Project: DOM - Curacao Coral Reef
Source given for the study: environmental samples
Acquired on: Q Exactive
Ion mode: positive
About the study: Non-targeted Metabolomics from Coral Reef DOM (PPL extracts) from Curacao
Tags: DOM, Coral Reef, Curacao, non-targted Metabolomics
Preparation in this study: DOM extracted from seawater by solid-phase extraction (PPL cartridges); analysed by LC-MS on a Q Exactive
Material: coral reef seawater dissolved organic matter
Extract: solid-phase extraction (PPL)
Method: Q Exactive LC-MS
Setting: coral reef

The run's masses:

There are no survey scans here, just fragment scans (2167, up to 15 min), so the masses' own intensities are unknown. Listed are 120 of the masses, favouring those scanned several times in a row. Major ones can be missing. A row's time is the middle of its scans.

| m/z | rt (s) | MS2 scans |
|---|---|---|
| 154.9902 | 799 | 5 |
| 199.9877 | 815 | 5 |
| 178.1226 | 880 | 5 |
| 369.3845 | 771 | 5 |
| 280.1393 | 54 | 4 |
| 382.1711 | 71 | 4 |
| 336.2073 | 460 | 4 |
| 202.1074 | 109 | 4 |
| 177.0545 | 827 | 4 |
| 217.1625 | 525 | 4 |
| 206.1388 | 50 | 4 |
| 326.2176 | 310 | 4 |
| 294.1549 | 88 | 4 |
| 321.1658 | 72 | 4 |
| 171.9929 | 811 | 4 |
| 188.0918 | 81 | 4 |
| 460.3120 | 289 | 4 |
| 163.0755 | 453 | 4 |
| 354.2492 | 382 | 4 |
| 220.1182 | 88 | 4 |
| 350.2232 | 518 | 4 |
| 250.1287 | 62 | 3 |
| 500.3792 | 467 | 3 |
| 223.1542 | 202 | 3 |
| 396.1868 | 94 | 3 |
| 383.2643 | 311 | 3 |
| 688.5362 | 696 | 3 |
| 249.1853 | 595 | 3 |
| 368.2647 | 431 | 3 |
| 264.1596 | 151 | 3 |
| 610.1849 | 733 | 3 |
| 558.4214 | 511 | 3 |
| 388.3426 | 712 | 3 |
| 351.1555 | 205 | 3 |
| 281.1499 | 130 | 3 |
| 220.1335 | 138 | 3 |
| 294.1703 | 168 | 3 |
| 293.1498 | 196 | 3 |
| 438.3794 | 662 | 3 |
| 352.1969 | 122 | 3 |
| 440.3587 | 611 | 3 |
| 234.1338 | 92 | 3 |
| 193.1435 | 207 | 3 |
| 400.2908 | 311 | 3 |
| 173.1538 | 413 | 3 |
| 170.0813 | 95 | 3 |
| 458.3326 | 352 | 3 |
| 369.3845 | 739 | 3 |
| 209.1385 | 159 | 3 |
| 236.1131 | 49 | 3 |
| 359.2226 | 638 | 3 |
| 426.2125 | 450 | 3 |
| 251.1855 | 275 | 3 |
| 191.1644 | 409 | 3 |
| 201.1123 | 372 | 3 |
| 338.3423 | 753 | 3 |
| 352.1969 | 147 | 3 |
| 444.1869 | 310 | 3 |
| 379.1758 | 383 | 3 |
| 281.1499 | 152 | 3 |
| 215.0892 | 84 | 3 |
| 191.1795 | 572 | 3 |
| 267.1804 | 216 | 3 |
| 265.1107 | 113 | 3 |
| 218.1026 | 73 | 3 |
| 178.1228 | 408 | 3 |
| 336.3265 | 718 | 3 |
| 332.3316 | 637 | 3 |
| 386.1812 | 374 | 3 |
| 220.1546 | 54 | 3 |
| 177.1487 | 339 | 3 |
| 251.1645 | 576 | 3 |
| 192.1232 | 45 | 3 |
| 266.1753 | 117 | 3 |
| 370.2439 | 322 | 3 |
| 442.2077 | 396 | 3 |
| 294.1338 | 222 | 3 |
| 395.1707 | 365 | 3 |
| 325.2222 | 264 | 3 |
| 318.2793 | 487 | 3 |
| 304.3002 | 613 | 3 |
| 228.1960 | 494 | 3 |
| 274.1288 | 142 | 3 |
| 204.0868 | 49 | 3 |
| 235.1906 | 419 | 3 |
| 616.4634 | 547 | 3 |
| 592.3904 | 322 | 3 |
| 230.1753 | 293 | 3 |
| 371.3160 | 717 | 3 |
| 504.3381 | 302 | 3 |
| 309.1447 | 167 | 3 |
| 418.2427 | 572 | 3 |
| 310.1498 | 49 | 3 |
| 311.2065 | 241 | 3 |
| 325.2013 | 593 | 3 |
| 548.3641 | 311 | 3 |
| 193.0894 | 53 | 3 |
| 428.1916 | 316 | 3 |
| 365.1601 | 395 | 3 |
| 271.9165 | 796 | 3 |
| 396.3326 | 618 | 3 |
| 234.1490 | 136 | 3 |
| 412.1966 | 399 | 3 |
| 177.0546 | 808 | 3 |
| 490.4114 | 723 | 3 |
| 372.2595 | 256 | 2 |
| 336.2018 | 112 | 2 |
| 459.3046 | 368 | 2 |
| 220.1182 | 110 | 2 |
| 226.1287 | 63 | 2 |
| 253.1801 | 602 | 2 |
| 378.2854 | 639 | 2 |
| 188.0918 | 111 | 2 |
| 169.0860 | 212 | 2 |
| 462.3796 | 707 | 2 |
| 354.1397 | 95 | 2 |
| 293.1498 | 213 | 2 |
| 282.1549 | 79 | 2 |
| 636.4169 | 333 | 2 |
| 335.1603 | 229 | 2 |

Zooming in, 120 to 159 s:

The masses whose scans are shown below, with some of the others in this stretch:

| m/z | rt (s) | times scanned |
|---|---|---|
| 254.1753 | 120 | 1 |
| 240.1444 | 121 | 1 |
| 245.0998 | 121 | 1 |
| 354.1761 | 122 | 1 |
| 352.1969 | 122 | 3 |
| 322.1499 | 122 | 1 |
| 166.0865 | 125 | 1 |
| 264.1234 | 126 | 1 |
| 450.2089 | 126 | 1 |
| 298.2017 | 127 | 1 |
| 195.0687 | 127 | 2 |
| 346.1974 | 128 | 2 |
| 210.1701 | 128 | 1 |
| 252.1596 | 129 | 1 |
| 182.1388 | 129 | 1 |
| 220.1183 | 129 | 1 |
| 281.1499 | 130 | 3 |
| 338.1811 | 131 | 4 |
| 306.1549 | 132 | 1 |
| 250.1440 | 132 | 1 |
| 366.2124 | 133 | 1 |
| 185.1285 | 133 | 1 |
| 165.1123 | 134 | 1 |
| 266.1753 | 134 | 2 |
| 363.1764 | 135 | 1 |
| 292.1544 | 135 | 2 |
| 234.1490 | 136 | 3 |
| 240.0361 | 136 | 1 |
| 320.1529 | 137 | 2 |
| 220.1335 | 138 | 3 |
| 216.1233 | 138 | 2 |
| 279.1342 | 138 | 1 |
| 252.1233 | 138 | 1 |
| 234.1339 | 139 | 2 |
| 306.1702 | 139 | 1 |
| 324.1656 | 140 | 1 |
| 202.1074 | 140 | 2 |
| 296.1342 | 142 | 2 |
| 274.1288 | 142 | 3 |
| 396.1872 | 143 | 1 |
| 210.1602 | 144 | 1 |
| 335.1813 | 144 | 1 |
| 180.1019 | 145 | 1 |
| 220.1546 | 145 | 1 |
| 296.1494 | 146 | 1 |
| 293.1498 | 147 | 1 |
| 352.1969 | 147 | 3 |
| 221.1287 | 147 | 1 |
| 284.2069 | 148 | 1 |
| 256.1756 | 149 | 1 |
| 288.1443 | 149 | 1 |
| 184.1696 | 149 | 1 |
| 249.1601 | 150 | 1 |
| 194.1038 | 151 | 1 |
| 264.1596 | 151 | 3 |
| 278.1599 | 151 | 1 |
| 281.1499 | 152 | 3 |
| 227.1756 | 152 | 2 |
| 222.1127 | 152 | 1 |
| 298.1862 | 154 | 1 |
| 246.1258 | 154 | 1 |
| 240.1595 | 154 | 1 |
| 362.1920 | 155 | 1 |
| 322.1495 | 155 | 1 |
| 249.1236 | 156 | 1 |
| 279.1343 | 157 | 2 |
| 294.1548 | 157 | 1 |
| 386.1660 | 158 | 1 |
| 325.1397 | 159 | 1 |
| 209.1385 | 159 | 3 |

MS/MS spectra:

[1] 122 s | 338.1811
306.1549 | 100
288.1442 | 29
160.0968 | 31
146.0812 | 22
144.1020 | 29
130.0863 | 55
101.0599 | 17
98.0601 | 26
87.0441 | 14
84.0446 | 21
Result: C14H28NO8+; most likely C14H27NO8 as [M+H]+. No structure assigned.
Annotated peaks:
  84.0446 C4H6NO+
  87.0441 C4H7O2+
  98.0601 C5H8NO+
  101.0599 C5H9O2+
  130.0863 C6H12NO2+
  144.1020 C7H14NO2+
  146.0812 C6H12NO3+
  160.0968 C7H14NO3+
  288.1442 C13H22NO6+
  306.1549 C13H24NO7+

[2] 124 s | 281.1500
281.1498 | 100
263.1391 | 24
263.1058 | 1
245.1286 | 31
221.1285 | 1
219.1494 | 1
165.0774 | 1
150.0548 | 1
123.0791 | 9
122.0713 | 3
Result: The ion is C14H21N2O4+.
Annotated peaks:
  245.1286 C14H17N2O2+
  263.1391 C14H19N2O3+
  281.1498 C14H21N2O4+ precursor

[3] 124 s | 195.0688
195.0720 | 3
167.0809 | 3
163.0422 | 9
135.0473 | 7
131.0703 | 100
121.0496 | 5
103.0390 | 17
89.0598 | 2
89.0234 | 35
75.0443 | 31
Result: C7H15O4S+; most likely C7H14O4S as [M+H]+. No structure assigned.
Annotated peaks:
  75.0443 C3H7O2+
  89.0234 C3H5O3+
  103.0390 C4H7O3+
  121.0496 C4H9O4+
  131.0703 C6H11O3+
  135.0473 C5H11O2S+
  163.0422 C6H11O3S+

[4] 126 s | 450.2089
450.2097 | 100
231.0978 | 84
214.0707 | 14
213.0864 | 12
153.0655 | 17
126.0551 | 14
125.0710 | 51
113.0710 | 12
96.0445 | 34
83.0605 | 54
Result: Formula candidates: C18H32N3O10+ 0.57. Top candidate: [M+H]+ of C18H31N3O10. Under C18H32N3O10+: fragment formulas: 231.0978 C9H15N2O5+, 214.0707 C9H12NO5+, 213.0864 C9H13N2O4+, 153.0655 C7H9N2O2+, 126.0551 C6H8NO2+, 125.0710 C6H9N2O+, 113.0710 C5H9N2O+, 96.0445 C5H6NO+, 83.0605 C4H7N2+.

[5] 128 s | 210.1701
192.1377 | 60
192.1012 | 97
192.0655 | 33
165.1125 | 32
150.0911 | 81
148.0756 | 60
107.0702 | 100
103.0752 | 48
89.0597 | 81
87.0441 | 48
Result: Neutral losses: C2H7N to 165.1125. By mass alone: 165.1125 C7H17O4+, 107.0702 C4H11O3+.

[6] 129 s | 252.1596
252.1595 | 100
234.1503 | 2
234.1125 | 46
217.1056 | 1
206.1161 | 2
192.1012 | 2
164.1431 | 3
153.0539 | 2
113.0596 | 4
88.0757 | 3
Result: Ion formula probably C14H22NO3+.

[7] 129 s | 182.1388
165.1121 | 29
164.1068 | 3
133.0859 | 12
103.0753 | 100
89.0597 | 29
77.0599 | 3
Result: [M+NH4]+ of C7H16O4, probably Triethylene glycol monomethyl ether, COCCOCCOCCO. Likely class: Organooxygen compounds.
Possible structures for C7H16O4 [M+NH4]+ (probability):
  Triethylene glycol monomethyl ether, COCCOCCOCCO, p=0.80
  something else, p=0.20
Annotated peaks:
  89.0597 C4H9O2+
  103.0753 C5H11O2+ (piece *CCOCCOC)
  133.0859 C6H13O3+
  165.1121 C7H17O4+

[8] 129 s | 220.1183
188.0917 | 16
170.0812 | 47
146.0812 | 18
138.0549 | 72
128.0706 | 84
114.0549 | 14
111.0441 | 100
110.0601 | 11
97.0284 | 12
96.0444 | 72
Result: C9H18NO5+; most likely C9H17NO5 as [M+H]+. No structure assigned. Likely class: Organooxygen compounds.
Annotated peaks:
  96.0444 C5H6NO+
  97.0284 C5H5O2+
  110.0601 C6H8NO+
  111.0441 C6H7O2+
  114.0549 C5H8NO2+
  128.0706 C6H10NO2+
  138.0549 C7H8NO2+
  146.0812 C6H12NO3+
  170.0812 C8H12NO3+
  188.0917 C8H14NO4+

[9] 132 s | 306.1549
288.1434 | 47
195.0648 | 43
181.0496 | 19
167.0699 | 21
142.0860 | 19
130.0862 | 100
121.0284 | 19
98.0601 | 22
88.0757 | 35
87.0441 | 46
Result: The ion is C13H24NO7+.
Annotated peaks:
  87.0441 C4H7O2+
  88.0757 C4H10NO+
  98.0601 C5H8NO+
  121.0284 C7H5O2+
  130.0862 C6H12NO2+
  142.0860 C7H12NO2+
  167.0699 C9H11O3+
  195.0648 C10H11O4+
  288.1434 C13H22NO6+

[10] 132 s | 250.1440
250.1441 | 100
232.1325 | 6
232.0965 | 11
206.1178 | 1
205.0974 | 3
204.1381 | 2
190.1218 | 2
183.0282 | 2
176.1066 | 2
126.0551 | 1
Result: Ion formula probably C14H20NO3+.
Annotated peaks:
  126.0551 C6H8NO2+
  176.1066 C11H14NO+
  190.1218 C12H16NO+
  204.1381 C13H18NO+
  206.1178 C12H16NO2+
  232.1325 C14H18NO2+
  250.1441 C14H20NO3+ precursor

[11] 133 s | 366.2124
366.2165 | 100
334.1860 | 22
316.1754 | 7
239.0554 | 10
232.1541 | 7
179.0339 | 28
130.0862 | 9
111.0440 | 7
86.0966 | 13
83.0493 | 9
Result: Neutral losses: CH4O to 334.1860. By mass alone: 130.0862 C6H12NO2+, 111.0440 C6H7O2+, 86.0966 C5H12N+, 83.0493 C5H7O+.

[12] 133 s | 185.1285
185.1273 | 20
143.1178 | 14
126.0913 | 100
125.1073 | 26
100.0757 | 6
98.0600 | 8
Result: The ion is C9H17N2O2+.
Annotated peaks:
  98.0600 C5H8NO+
  100.0757 C5H10NO+
  125.1073 C7H13N2+
  126.0913 C7H12NO+
  143.1178 C7H15N2O+
  185.1273 C9H17N2O2+ precursor

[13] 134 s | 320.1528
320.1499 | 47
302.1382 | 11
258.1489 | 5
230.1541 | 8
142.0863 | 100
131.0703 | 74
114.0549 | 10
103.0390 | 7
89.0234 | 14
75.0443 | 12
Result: By mass alone: 142.0863 C7H12NO2+, 131.0703 C6H11O3+, 114.0549 C5H8NO2+, 103.0390 C4H7O3+, 89.0234 C3H5O3+, 75.0443 C3H7O2+. Formula candidates: C14H26NO5S+ 0.33.

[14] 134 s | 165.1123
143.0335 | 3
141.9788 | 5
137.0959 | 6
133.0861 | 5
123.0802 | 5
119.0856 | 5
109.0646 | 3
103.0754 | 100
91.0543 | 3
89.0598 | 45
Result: Tentatively Triethylene glycol monomethyl ether, COCCOCCOCCO or a related isomer (C7H16O4, [M+H]+).
Possible structures for C7H16O4 [M+H]+ (probability):
  Triethylene glycol monomethyl ether, COCCOCCOCCO, p=0.10
  something else, p=0.90
Annotated peaks:
  89.0598 C4H9O2+
  103.0754 C5H11O2+
  133.0861 C6H13O3+

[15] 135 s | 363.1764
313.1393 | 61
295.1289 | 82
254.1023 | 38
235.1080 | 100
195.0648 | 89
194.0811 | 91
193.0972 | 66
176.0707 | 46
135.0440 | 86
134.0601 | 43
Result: C15H27N2O8+; most likely C15H26N2O8 as [M+H]+. No structure assigned.
Possible structures for C15H26N2O8 [M+H]+ (probability):
  COC(=O)C1(OC)CC(O)C(NC(C)=O)C(C(NC(C)=O)C(C)O)O1 (in silico), p=0.14
  something else, p=0.86
Annotated peaks:
  134.0601 C8H8NO+
  135.0440 C8H7O2+
  176.0707 C10H10NO2+
  193.0972 C10H13N2O2+
  194.0811 C10H12NO3+
  195.0648 C10H11O4+
  235.1080 C12H15N2O3+
  254.1023 C12H16NO5+
  295.1289 C14H19N2O5+
  313.1393 C14H21N2O6+

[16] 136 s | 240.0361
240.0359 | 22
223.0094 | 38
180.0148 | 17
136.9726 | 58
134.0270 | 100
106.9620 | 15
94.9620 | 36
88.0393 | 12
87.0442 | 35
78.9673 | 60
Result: C7H14NO4S2+; most likely C7H13NO4S2 as [M+H]+. No structure assigned.
Annotated peaks:
  78.9673 CH3S2+
  87.0442 C4H7O2+
  88.0393 C3H6NO2+
  94.9620 CH3OS2+
  106.9620 C2H3OS2+
  134.0270 C4H8NO2S+
  136.9726 C3H5O2S2+
  180.0148 C5H10NO2S2+
  223.0094 C7H11O4S2+
  240.0359 C7H14NO4S2+ precursor

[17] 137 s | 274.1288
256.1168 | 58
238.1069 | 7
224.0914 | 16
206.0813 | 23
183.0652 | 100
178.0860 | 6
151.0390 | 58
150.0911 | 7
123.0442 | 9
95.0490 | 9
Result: The ion is C12H20NO6+.
Annotated peaks:
  95.0490 C6H7O+
  123.0442 C7H7O2+
  150.0911 C9H12NO+
  178.0860 C10H12NO2+
  183.0652 C9H11O4+
  206.0813 C11H12NO3+
  224.0914 C11H14NO4+
  238.1069 C12H16NO4+

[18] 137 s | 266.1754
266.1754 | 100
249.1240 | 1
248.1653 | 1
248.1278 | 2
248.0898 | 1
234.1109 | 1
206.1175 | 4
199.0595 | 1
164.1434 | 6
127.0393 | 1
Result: The ion is C15H24NO3+.
Annotated peaks:
  127.0393 C6H7O3+
  164.1434 C11H18N+
  206.1175 C12H16NO2+
  248.1653 C15H22NO2+
  266.1754 C15H24NO3+ precursor

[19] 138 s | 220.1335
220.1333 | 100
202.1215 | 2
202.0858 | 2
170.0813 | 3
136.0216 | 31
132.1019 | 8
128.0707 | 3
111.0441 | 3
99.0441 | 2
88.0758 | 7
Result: C13H18NO2+; most likely C13H17NO2 as [M+H]+. No structure assigned.

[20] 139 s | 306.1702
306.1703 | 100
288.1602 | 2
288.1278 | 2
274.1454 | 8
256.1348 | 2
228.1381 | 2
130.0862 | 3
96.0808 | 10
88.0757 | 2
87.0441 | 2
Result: C17H24NO4+; most likely C17H23NO4 as [M+H]+. No structure assigned.
Possible structures for C17H23NO4 [M+H]+ (probability):
  COC1CC=C2CCN3CCCC4(O)COC(=O)C=C4C23C1, p=0.13
  something else, p=0.87
Annotated peaks:
  87.0441 C4H7O2+
  88.0757 C4H10NO+
  96.0808 C6H10N+
  130.0862 C6H12NO2+
  228.1381 C15H18NO+
  288.1602 C17H22NO3+
  306.1703 C17H24NO4+ precursor

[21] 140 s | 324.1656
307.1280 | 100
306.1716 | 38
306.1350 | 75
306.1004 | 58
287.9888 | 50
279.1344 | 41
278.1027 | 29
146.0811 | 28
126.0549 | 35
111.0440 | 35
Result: The ion is C13H26NO8+. Another ion of the same compound would help confirm this.
Annotated peaks:
  111.0440 C6H7O2+
  126.0549 C6H8NO2+
  146.0811 C6H12NO3+

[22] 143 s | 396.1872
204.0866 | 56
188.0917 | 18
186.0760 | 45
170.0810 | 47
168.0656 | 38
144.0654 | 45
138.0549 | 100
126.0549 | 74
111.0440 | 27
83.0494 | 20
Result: Tentatively COC1OC(C)C(OC2OC(CO)C(O)C(OC)C2NC(C)=O)C(O)C1O or a related isomer (C16H29NO10, [M+H]+).
Annotated peaks:
  83.0494 C5H7O+
  111.0440 C6H7O2+
  126.0549 C6H8NO2+
  138.0549 C7H8NO2+
  144.0654 C6H10NO3+
  168.0656 C8H10NO3+
  170.0810 C8H12NO3+
  186.0760 C8H12NO4+
  188.0917 C8H14NO4+
  204.0866 C8H14NO5+

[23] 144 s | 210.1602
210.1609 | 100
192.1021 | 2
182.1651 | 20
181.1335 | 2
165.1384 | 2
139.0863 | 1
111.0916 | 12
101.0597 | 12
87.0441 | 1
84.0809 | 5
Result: C11H20N3O+; most likely C11H19N3O as [M+H]+. No structure assigned.
Annotated peaks:
  84.0809 C5H10N+
  111.0916 C6H11N2+
  139.0863 C7H11N2O+
  165.1384 C10H17N2+
  181.1335 C10H17N2O+
  182.1651 C10H20N3+
  210.1609 C11H20N3O+ precursor

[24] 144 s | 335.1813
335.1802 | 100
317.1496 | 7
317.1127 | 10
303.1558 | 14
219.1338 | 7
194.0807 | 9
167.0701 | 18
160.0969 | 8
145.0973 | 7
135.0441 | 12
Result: Neutral losses: CH4O to 303.1558. By mass alone: 160.0969 C7H14NO3+, 145.0973 C6H13N2O2+.

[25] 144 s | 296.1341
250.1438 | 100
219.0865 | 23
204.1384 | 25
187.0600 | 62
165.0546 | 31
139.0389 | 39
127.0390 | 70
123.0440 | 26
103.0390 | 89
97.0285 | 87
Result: C11H22NO8+; most likely C11H18O8 as [M+NH4]+. No structure assigned.
Annotated peaks:
  97.0285 C5H5O2+
  103.0390 C4H7O3+
  123.0440 C7H7O2+
  127.0390 C6H7O3+
  139.0389 C7H7O3+
  165.0546 C9H9O3+
  187.0600 C8H11O5+
  219.0865 C9H15O6+

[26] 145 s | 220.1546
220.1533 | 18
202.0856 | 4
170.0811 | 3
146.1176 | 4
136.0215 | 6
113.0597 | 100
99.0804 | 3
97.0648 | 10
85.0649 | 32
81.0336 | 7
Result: The ion is C10H22NO4+.
Annotated peaks:
  81.0336 C5H5O+
  85.0649 C5H9O+
  97.0648 C6H9O+
  113.0597 C6H9O2+
  220.1533 C10H22NO4+ precursor

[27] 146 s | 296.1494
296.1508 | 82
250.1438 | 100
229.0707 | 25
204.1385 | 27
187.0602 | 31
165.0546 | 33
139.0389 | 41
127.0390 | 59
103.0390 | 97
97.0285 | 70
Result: The ion is C15H22NO5+.
Annotated peaks:
  97.0285 C5H5O2+
  103.0390 C4H7O3+
  127.0390 C6H7O3+
  139.0389 C7H7O3+
  165.0546 C9H9O3+
  187.0602 C8H11O5+
  204.1385 C13H18NO+
  250.1438 C14H20NO3+
  296.1508 C15H22NO5+ precursor

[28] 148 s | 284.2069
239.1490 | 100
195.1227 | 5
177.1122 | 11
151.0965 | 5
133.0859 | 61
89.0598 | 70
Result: Tentatively 3,6,9,12,15-Pentaoxaheptadecan-1-ol, CCOCCOCCOCCOCCOCCO (C12H26O6, [M+NH4]+).
Possible structures for C12H26O6 [M+NH4]+ (probability):
  3,6,9,12,15-Pentaoxaheptadecan-1-ol, CCOCCOCCOCCOCCOCCO, p=0.55
  something else, p=0.45
Annotated peaks:
  89.0598 C4H9O2+
  133.0859 C6H13O3+
  151.0965 C6H15O4+
  195.1227 C8H19O5+
  239.1490 C10H23O6+

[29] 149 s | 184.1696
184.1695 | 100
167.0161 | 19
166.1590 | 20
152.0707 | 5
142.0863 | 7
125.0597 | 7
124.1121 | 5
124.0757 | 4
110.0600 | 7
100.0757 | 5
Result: C11H22NO+; most likely C11H21NO as [M+H]+. No structure assigned.

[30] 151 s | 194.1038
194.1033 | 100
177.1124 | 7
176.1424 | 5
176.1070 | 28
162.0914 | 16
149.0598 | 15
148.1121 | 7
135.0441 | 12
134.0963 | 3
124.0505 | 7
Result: Ion formula probably C8H12N5O+. This spectrum alone may not be enough to confirm it.

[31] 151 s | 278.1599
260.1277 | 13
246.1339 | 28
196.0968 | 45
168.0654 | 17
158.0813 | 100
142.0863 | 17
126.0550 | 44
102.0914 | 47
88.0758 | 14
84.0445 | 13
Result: C12H24NO6+; most likely C12H23NO6 as [M+H]+. No structure assigned.
Annotated peaks:
  84.0445 C4H6NO+
  88.0758 C4H10NO+
  102.0914 C5H12NO+
  126.0550 C6H8NO2+
  142.0863 C7H12NO2+
  158.0813 C7H12NO3+
  196.0968 C10H14NO3+
  246.1339 C11H20NO5+

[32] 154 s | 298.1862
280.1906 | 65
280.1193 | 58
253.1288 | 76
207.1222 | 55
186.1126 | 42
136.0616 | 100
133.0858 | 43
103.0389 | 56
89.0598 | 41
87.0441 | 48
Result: The ion is C12H28NO7+. This scan alone may not settle the call.
Annotated peaks:
  87.0441 C4H7O2+
  89.0598 C4H9O2+
  103.0389 C4H7O3+
  133.0858 C6H13O3+
  186.1126 C9H16NO3+
  207.1222 C9H19O5+
  253.1288 C10H21O7+

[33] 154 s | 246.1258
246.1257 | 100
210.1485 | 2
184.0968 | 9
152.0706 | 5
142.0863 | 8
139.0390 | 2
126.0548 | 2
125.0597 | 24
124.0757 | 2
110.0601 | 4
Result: By mass alone: 142.0863 C7H12NO2+, 126.0548 C6H8NO2+, 125.0597 C7H9O2+, 124.0757 C7H10NO+, 110.0601 C6H8NO+.

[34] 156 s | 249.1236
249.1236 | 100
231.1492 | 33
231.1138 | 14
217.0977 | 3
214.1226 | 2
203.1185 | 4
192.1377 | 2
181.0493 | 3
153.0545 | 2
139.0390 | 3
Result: The ion is C13H17N2O3+.

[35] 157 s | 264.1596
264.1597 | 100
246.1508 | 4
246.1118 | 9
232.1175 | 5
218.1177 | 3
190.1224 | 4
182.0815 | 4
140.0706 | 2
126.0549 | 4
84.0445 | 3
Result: Ion formula probably C15H22NO3+.
Annotated peaks:
  84.0445 C4H6NO+
  126.0549 C6H8NO2+
  140.0706 C7H10NO2+
  182.0815 C9H12NO3+
  190.1224 C12H16NO+
  218.1177 C13H16NO2+
  264.1597 C15H22NO3+ precursor

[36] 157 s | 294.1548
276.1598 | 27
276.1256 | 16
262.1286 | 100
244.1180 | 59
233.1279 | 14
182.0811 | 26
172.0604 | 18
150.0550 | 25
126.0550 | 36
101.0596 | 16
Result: C12H24NO7+; most likely C12H23NO7 as [M+H]+. No structure assigned.
Annotated peaks:
  101.0596 C5H9O2+
  126.0550 C6H8NO2+
  150.0550 C8H8NO2+
  182.0811 C9H12NO3+
  244.1180 C11H18NO5+
  262.1286 C11H20NO6+

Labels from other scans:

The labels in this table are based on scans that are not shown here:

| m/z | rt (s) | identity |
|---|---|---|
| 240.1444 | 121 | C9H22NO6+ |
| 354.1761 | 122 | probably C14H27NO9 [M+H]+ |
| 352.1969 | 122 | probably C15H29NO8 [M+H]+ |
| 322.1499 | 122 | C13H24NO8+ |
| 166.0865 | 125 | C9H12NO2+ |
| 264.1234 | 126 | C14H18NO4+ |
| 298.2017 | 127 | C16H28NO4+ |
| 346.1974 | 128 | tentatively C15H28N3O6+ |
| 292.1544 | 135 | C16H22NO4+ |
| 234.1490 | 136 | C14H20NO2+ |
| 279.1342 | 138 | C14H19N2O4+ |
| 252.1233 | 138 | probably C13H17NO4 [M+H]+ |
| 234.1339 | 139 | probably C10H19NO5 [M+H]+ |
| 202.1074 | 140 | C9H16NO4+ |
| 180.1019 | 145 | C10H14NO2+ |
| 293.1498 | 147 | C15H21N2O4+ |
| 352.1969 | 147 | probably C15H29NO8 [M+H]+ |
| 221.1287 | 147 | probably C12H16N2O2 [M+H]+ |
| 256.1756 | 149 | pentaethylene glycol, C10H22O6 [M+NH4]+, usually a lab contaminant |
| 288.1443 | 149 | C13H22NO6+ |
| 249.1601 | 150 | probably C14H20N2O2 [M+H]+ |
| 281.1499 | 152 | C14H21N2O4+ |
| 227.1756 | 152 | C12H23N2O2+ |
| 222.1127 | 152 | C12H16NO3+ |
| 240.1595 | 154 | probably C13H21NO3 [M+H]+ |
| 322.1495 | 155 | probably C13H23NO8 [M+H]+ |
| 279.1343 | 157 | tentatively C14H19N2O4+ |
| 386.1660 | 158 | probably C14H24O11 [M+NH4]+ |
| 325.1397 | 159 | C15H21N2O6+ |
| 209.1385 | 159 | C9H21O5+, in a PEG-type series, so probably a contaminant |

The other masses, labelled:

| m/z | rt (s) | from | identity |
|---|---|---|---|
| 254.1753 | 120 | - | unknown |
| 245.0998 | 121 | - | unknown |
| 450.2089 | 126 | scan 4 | unknown |
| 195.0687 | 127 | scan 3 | probably C7H14O4S [M+H]+ |
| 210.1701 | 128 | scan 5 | unknown |
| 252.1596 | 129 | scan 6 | tentatively C14H22NO3+ |
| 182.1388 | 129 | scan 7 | likely Triethylene glycol monomethyl ether, C7H16O4 [M+NH4]+, usually a lab contaminant |
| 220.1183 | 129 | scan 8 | probably C9H17NO5 [M+H]+ |
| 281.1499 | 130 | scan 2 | C14H21N2O4+ |
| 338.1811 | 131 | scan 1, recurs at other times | probably C14H27NO8 [M+H]+ (perhaps background, or a peak's tail) |
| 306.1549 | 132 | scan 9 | C13H24NO7+ |
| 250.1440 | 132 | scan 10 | tentatively C14H20NO3+ |
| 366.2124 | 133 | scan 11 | unknown |
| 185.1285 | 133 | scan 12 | C9H17N2O2+ |
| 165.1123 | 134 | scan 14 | tentatively Triethylene glycol monomethyl ether or an isomer, C7H16O4 [M+H]+, usually a lab contaminant |
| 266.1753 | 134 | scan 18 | C15H24NO3+ |
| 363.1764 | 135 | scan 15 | probably C15H26N2O8 [M+H]+ |
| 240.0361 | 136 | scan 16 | probably C7H13NO4S2 [M+H]+ |
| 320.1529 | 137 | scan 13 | unknown |
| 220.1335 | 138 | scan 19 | probably C13H17NO2 [M+H]+ |
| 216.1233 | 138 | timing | probably [M+H-H2O]+ of the molecule that gives 234.1339 (C10H19NO5) |
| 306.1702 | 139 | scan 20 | probably C17H23NO4 [M+H]+ |
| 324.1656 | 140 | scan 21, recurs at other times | probably C13H26NO8+ (perhaps background, or a peak's tail) |
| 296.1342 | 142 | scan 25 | probably C11H18O8 [M+NH4]+ |
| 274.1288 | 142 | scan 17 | C12H20NO6+ |
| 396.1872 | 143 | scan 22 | tentatively COC1OC(C)C(OC2OC(CO)C(O)C(OC)C2NC(C)=O)C(O)C1O or an isomer, C16H29NO10 [M+H]+ |
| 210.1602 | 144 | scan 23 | probably C11H19N3O [M+H]+ |
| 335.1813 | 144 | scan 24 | unknown |
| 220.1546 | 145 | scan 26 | C10H22NO4+ |
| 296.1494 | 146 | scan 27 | C15H22NO5+ |
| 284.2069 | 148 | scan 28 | tentatively 3,6,9,12,15-Pentaoxaheptadecan-1-ol, C12H26O6 [M+NH4]+, usually a lab contaminant |
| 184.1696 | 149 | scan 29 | probably C11H21NO [M+H]+ |
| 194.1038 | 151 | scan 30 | tentatively C8H12N5O+ |
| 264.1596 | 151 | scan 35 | tentatively C15H22NO3+ |
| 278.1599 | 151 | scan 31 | probably C12H23NO6 [M+H]+ |
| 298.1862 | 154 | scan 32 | probably C12H28NO7+ |
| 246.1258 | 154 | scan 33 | unknown |
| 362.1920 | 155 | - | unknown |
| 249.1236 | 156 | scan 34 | probably C13H17N2O3+ |
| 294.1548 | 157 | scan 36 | probably C12H23NO7 [M+H]+ |

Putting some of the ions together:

- At 139 s, 2 masses probably come from one molecule, C10H19NO5: 234.1339 [M+H]+ and 216.1233 [M+H-H2O]+.